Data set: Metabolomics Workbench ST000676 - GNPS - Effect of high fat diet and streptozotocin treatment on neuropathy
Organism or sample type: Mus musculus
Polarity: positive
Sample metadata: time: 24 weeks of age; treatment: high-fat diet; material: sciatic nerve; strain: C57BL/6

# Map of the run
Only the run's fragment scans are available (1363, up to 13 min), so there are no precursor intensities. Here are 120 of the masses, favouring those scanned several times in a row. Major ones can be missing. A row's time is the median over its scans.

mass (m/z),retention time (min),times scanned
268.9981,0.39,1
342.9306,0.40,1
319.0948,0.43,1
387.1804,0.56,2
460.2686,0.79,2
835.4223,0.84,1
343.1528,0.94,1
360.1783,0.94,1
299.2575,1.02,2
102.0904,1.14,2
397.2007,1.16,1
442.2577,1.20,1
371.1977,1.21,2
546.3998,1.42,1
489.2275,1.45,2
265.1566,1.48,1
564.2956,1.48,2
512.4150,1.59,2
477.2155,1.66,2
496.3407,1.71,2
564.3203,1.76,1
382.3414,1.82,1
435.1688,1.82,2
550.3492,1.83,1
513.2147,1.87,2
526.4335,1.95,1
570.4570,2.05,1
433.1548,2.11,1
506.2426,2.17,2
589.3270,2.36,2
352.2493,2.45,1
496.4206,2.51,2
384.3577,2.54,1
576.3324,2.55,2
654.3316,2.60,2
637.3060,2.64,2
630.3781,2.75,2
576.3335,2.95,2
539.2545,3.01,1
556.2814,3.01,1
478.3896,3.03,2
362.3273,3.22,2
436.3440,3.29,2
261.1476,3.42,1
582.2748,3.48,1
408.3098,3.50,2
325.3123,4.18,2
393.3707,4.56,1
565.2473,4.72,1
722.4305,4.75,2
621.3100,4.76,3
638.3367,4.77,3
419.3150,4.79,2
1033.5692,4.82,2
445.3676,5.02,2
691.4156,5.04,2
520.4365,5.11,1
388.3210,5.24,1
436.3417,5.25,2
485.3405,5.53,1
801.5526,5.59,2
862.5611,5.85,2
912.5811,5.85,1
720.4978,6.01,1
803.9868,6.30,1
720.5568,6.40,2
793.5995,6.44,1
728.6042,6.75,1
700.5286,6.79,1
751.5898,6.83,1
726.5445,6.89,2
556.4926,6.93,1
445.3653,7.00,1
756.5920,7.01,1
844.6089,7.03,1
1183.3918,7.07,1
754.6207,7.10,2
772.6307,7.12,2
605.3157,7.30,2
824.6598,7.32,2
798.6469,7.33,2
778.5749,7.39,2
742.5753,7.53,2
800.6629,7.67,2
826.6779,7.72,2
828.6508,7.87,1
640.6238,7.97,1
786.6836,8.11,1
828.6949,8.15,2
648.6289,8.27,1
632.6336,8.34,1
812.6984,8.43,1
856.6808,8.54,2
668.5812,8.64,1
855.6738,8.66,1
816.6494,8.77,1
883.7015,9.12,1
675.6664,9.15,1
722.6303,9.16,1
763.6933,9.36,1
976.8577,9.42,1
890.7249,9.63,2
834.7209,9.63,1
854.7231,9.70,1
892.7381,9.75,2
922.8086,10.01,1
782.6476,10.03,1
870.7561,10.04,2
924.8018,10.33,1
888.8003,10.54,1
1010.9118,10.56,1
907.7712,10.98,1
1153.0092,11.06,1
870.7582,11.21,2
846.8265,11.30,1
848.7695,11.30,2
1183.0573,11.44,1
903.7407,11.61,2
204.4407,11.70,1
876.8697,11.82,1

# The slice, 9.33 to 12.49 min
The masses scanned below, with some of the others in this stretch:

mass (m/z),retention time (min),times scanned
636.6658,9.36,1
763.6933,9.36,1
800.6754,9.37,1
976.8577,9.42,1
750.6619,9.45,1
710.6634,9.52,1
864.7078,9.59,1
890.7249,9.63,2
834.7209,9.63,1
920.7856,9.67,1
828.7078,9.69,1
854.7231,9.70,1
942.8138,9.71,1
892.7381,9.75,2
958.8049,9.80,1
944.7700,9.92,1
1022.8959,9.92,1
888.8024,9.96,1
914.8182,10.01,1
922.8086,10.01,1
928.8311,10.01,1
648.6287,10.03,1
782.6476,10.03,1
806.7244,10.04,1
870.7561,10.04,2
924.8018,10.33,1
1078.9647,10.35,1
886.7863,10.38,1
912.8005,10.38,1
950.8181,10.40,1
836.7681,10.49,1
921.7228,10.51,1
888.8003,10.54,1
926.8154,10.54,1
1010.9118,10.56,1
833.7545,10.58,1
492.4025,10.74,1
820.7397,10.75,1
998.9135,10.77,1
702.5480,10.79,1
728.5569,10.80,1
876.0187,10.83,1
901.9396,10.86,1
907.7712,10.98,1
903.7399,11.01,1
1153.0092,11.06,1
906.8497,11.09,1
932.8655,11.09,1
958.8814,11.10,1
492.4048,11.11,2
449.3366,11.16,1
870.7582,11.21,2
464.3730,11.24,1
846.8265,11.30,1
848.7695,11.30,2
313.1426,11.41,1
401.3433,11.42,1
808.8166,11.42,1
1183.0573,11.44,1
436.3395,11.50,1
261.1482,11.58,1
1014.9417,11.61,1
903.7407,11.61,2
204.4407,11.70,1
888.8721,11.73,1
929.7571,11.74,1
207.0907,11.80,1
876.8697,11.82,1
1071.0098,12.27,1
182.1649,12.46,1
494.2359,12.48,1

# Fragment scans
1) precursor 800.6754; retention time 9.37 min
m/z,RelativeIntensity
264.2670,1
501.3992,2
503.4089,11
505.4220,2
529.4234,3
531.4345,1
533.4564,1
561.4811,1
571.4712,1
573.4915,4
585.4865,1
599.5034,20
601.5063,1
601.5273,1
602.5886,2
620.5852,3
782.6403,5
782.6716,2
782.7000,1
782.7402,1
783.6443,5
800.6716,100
Assigned ions: 599.5034 C39H67O4+, 503.4089 C32H55O4+. triacylglycerol; TG 47:5; C50H86O6; [M+NH4]+.

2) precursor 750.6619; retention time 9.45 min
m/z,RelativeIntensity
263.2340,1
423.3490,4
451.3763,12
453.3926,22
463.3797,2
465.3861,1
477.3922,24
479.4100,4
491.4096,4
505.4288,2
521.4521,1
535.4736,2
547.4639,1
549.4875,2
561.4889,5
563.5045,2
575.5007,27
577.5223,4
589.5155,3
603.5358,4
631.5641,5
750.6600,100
Lipid: TG 43:2 (C46H84O6, [M+NH4]+).

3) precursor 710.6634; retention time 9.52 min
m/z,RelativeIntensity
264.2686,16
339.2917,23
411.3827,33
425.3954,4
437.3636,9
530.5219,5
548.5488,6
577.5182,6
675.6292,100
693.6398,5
The ion is C44H88NO5+. Likely class: Glycerolipids.

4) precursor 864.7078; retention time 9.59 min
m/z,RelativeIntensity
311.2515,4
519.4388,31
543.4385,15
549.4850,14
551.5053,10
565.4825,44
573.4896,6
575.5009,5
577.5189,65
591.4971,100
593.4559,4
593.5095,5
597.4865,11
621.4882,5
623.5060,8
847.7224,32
C55H94NO6+; most likely C55H90O6 as [M+NH4]+. No structure assigned. Likely class: Glycerolipids.

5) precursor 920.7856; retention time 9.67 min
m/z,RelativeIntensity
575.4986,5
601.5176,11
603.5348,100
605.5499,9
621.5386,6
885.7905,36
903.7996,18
Fragment formulas: 605.5499 C39H73O4+, 603.5348 C39H71O4+, 601.5176 C39H69O4+. Ion formula probably C56H106NO8+.

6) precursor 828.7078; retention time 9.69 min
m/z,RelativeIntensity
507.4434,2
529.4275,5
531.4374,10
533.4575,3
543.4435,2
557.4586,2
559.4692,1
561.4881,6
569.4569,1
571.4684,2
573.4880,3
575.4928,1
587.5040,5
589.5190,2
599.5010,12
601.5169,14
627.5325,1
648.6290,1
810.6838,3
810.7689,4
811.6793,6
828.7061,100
Peaks explained: 601.5169 C39H69O4+, 599.5010 C39H67O4+, 531.4374 C34H59O4+. triacylglycerol; TG 49:5; C52H90O6; [M+NH4]+.

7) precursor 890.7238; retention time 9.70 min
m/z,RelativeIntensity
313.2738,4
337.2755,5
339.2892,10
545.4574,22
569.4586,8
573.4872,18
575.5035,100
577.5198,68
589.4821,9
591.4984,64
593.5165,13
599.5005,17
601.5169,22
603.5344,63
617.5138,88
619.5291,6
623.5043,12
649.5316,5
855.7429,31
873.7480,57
Peaks explained: 617.5138 C39H69O5+, 591.4984 C37H67O5+, 577.5198 C37H69O4+, 575.5035 C37H67O4+. Ion formula probably C57H96NO6+.

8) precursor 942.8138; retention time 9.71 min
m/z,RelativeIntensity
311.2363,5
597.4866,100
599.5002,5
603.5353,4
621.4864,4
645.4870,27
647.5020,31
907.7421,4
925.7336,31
The ion is C57H109NNaO7+. Another ion of the same compound would help confirm this.

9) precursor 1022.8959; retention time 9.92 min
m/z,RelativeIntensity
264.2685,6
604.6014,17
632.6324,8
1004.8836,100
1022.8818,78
C62H120NO9+; most likely C62H119NO9 as [M+H]+. No structure assigned.
Structure candidates for C62H119NO9 [M+H]+, most likely first:
- 0.20 CCCCCCCCCCCCCC=CC(O)C(COC1OC(CO)C(O)C(O)C1OC(=O)CCCCCCCCCCCCCCC)NC(=O)CCCCCCCCCCCCCCCCCCCCC (in silico)
- 0.04 CCCCCCCCCCCCCC=CC(O)C(COC1OC(COC(=O)CCCCCCCCCCCCCCC)C(O)C(O)C1O)NC(=O)CCCCCCCCCCCCCCCCCCCCC (in silico)
- 0.76 not listed

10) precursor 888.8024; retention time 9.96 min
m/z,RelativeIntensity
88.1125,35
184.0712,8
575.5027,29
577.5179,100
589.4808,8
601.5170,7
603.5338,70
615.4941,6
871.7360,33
Peaks explained: 603.5338 C39H71O4+, 601.5170 C39H69O4+, 589.4808 C37H65O5+, 577.5179 C37H69O4+, 575.5027 C37H67O4+. The ion is C56H106NO6+.

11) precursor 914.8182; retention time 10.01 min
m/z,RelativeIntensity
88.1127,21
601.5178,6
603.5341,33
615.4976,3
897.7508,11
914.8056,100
Peaks explained: 615.4976 C39H67O5+, 603.5341 C39H71O4+, 601.5178 C39H69O4+. The ion is C58H108NO6+.

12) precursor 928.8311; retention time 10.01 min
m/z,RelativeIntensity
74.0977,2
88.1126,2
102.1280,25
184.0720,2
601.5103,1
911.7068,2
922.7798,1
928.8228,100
Low-mass fragments fit 102.1280 C6H16N+, 88.1126 C5H14N+.

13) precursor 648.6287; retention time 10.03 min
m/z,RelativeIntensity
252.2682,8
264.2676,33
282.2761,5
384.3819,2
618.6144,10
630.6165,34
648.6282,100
C42H82NO3+; most likely C42H81NO3 as [M+H]+. No structure assigned. Likely class: Sphingolipids.

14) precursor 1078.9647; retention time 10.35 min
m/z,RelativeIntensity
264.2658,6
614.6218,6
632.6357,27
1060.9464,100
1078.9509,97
Assigned ions: 1060.9464 C66H126NO8+, 632.6357 C42H82NO2+, 614.6218 C42H80NO+. C66H128NO9+; most likely C66H127NO9 as [M+H]+. No structure assigned.
Structure candidates for C66H127NO9 [M+H]+, most likely first:
- 0.15 CCCCCCCCCCCCCC=CC(O)C(COC1OC(CO)C(O)C(O)C1OC(=O)CCCCCCCCCCCCCCCCC)NC(=O)CCCCCCCCCCCCCCCCCCCCCCC (in silico)
- 0.08 CCCCCCCCCCCCCC=CC(O)C(COC1OC(COC(=O)CCCCCCCCCCCCCCCCC)C(O)C(O)C1O)NC(=O)CCCCCCCCCCCCCCCCCCCCCCC (in silico)
- 0.77 not listed

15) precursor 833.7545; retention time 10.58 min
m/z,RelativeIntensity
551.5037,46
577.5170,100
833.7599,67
Unknown.

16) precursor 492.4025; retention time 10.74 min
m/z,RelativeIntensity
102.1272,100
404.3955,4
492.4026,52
Ion formula probably C30H54NO4+. This scan alone may not settle the call.

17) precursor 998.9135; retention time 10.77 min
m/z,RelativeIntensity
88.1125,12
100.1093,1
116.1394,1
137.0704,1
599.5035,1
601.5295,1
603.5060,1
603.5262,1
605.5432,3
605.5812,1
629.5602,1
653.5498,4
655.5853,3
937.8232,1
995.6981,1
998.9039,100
Fragments: 655.5853 C40H79O6+, 599.5035 C39H67O4+. Ion formula probably C64H120NO6+.

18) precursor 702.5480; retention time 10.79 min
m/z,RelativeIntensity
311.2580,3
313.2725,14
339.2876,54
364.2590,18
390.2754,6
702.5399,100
The ion is C39H77NO7P+.

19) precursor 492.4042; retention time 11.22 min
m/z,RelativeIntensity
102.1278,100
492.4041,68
Ion formula probably C30H54NO4+.

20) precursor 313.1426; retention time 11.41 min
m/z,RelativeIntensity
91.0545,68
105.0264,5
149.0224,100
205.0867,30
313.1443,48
Likely Benzyl butyl phthalate, CCCCOC(=O)c1ccccc1C(=O)OCc1ccccc1 or a close isomer (C19H20O4, [M+H]+). Likely class: Benzene and substituted derivatives.
Structure candidates for C19H20O4 [M+H]+, most likely first:
- 0.44 Benzyl butyl phthalate, CCCCOC(=O)c1ccccc1C(=O)OCc1ccccc1
- 0.56 not listed

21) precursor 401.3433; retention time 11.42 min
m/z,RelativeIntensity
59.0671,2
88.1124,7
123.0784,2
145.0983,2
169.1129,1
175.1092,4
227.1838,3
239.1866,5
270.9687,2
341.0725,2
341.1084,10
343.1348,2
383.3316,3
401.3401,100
Precursor loses H2O to 383.3316. Low-mass fragments fit 88.1124 C5H14N+.

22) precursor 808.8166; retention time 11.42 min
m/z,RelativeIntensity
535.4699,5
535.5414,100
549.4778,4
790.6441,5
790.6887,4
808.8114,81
C52H106NO4+; most likely C52H102O4 as [M+NH4]+. No structure assigned. This scan alone may not settle the call.
Structure candidates for C52H102O4 [M+NH4]+, most likely first:
- 0.10 2-hexadecanoyloxyicosyl hexadecanoate, CCCCCCCCCCCCCCCCCCC(COC(=O)CCCCCCCCCCCCCCC)OC(=O)CCCCCCCCCCCCCCC
- 0.90 not listed

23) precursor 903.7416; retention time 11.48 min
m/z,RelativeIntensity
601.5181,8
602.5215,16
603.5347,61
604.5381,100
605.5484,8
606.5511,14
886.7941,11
Ion formula probably C57H100NaO6+.

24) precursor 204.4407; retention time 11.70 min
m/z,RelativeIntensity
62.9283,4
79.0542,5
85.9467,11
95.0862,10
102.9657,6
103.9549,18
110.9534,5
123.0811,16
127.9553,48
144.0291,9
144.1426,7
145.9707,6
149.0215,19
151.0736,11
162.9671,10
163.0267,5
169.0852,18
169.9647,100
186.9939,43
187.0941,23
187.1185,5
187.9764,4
Not annotated.

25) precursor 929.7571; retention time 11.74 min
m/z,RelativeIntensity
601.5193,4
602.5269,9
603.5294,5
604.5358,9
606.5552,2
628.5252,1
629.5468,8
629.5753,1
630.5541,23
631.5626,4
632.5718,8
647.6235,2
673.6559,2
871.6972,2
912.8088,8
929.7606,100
Assigned product ions: 603.5294 C37H72NaO4+, 601.5193 C39H69O4+. Ion formula probably C59H102NaO6+.

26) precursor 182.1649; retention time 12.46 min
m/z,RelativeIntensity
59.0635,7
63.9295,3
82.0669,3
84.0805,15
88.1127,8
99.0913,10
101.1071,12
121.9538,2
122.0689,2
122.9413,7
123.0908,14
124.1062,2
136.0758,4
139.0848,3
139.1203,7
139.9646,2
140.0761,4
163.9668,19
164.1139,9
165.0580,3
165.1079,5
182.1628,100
Precursor loses C3H9N to 123.0908. Low-mass fragments fit 123.0908 C7H11N2+, 101.1071 C5H13N2+, 99.0913 C5H11N2+, 88.1127 C5H14N+, 84.0805 C5H10N+.

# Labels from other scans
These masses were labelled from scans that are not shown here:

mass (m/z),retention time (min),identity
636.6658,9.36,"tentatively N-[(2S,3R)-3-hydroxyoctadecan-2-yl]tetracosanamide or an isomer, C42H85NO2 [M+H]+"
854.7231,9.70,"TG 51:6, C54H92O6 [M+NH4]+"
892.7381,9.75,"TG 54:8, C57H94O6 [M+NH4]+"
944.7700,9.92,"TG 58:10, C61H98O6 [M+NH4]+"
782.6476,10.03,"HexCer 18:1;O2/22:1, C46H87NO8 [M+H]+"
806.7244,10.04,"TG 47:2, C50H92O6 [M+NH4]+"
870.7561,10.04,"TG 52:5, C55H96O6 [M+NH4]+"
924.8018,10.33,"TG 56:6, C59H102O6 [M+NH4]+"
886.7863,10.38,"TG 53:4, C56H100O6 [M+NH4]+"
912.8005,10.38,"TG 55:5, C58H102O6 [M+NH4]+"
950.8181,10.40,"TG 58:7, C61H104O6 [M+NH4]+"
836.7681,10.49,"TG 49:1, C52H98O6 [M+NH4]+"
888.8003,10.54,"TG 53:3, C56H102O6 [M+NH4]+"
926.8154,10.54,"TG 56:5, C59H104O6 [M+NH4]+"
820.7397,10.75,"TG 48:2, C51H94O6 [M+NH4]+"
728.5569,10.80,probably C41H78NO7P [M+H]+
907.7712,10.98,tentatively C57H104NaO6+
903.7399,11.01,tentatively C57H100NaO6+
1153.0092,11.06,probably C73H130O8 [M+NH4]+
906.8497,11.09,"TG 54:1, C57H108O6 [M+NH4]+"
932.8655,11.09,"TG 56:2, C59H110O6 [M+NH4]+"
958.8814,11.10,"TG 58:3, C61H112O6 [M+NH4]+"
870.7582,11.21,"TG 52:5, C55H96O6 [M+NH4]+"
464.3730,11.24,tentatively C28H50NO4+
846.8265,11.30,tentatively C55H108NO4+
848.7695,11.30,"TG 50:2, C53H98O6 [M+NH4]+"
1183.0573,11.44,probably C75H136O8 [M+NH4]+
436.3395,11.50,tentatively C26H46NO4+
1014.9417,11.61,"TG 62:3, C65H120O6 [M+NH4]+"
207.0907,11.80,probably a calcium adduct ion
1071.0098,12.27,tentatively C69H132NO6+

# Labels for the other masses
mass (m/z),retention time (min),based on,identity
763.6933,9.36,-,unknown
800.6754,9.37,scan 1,"TG 47:5, C50H86O6 [M+NH4]+"
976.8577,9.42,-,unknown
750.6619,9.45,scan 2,"TG 43:2, C46H84O6 [M+NH4]+"
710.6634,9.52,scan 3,C44H88NO5+
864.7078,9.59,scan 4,probably C55H90O6 [M+NH4]+
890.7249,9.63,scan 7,tentatively C57H96NO6+
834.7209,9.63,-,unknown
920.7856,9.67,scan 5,tentatively C56H106NO8+
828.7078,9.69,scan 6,"TG 49:5, C52H90O6 [M+NH4]+"
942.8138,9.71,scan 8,probably C57H109NNaO7+
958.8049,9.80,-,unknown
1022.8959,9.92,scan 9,probably C62H119NO9 [M+H]+
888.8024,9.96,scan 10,C56H106NO6+
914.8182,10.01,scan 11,C58H108NO6+
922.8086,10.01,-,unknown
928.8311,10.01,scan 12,unknown
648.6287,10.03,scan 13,probably C42H81NO3 [M+H]+
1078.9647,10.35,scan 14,probably C66H127NO9 [M+H]+
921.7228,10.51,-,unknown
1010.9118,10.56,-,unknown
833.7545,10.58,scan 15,unknown
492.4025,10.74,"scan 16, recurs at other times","tentatively C30H54NO4+ (perhaps background, or a peak's tail)"
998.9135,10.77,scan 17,tentatively C64H120NO6+
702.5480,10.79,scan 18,C39H77NO7P+
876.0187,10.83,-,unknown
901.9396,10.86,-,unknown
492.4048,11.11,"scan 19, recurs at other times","tentatively C30H54NO4+ (perhaps background, or a peak's tail)"
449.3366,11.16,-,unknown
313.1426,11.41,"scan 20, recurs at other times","likely Benzyl butyl phthalate or an isomer, C19H20O4 [M+H]+, usually a lab contaminant (perhaps background, or a peak's tail)"
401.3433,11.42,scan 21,unknown
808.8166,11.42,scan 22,probably C52H102O4 [M+NH4]+
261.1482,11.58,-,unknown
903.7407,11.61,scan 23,tentatively C57H100NaO6+
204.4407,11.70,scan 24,unknown
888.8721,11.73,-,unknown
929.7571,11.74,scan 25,tentatively C59H102NaO6+
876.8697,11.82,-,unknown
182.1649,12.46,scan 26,unknown
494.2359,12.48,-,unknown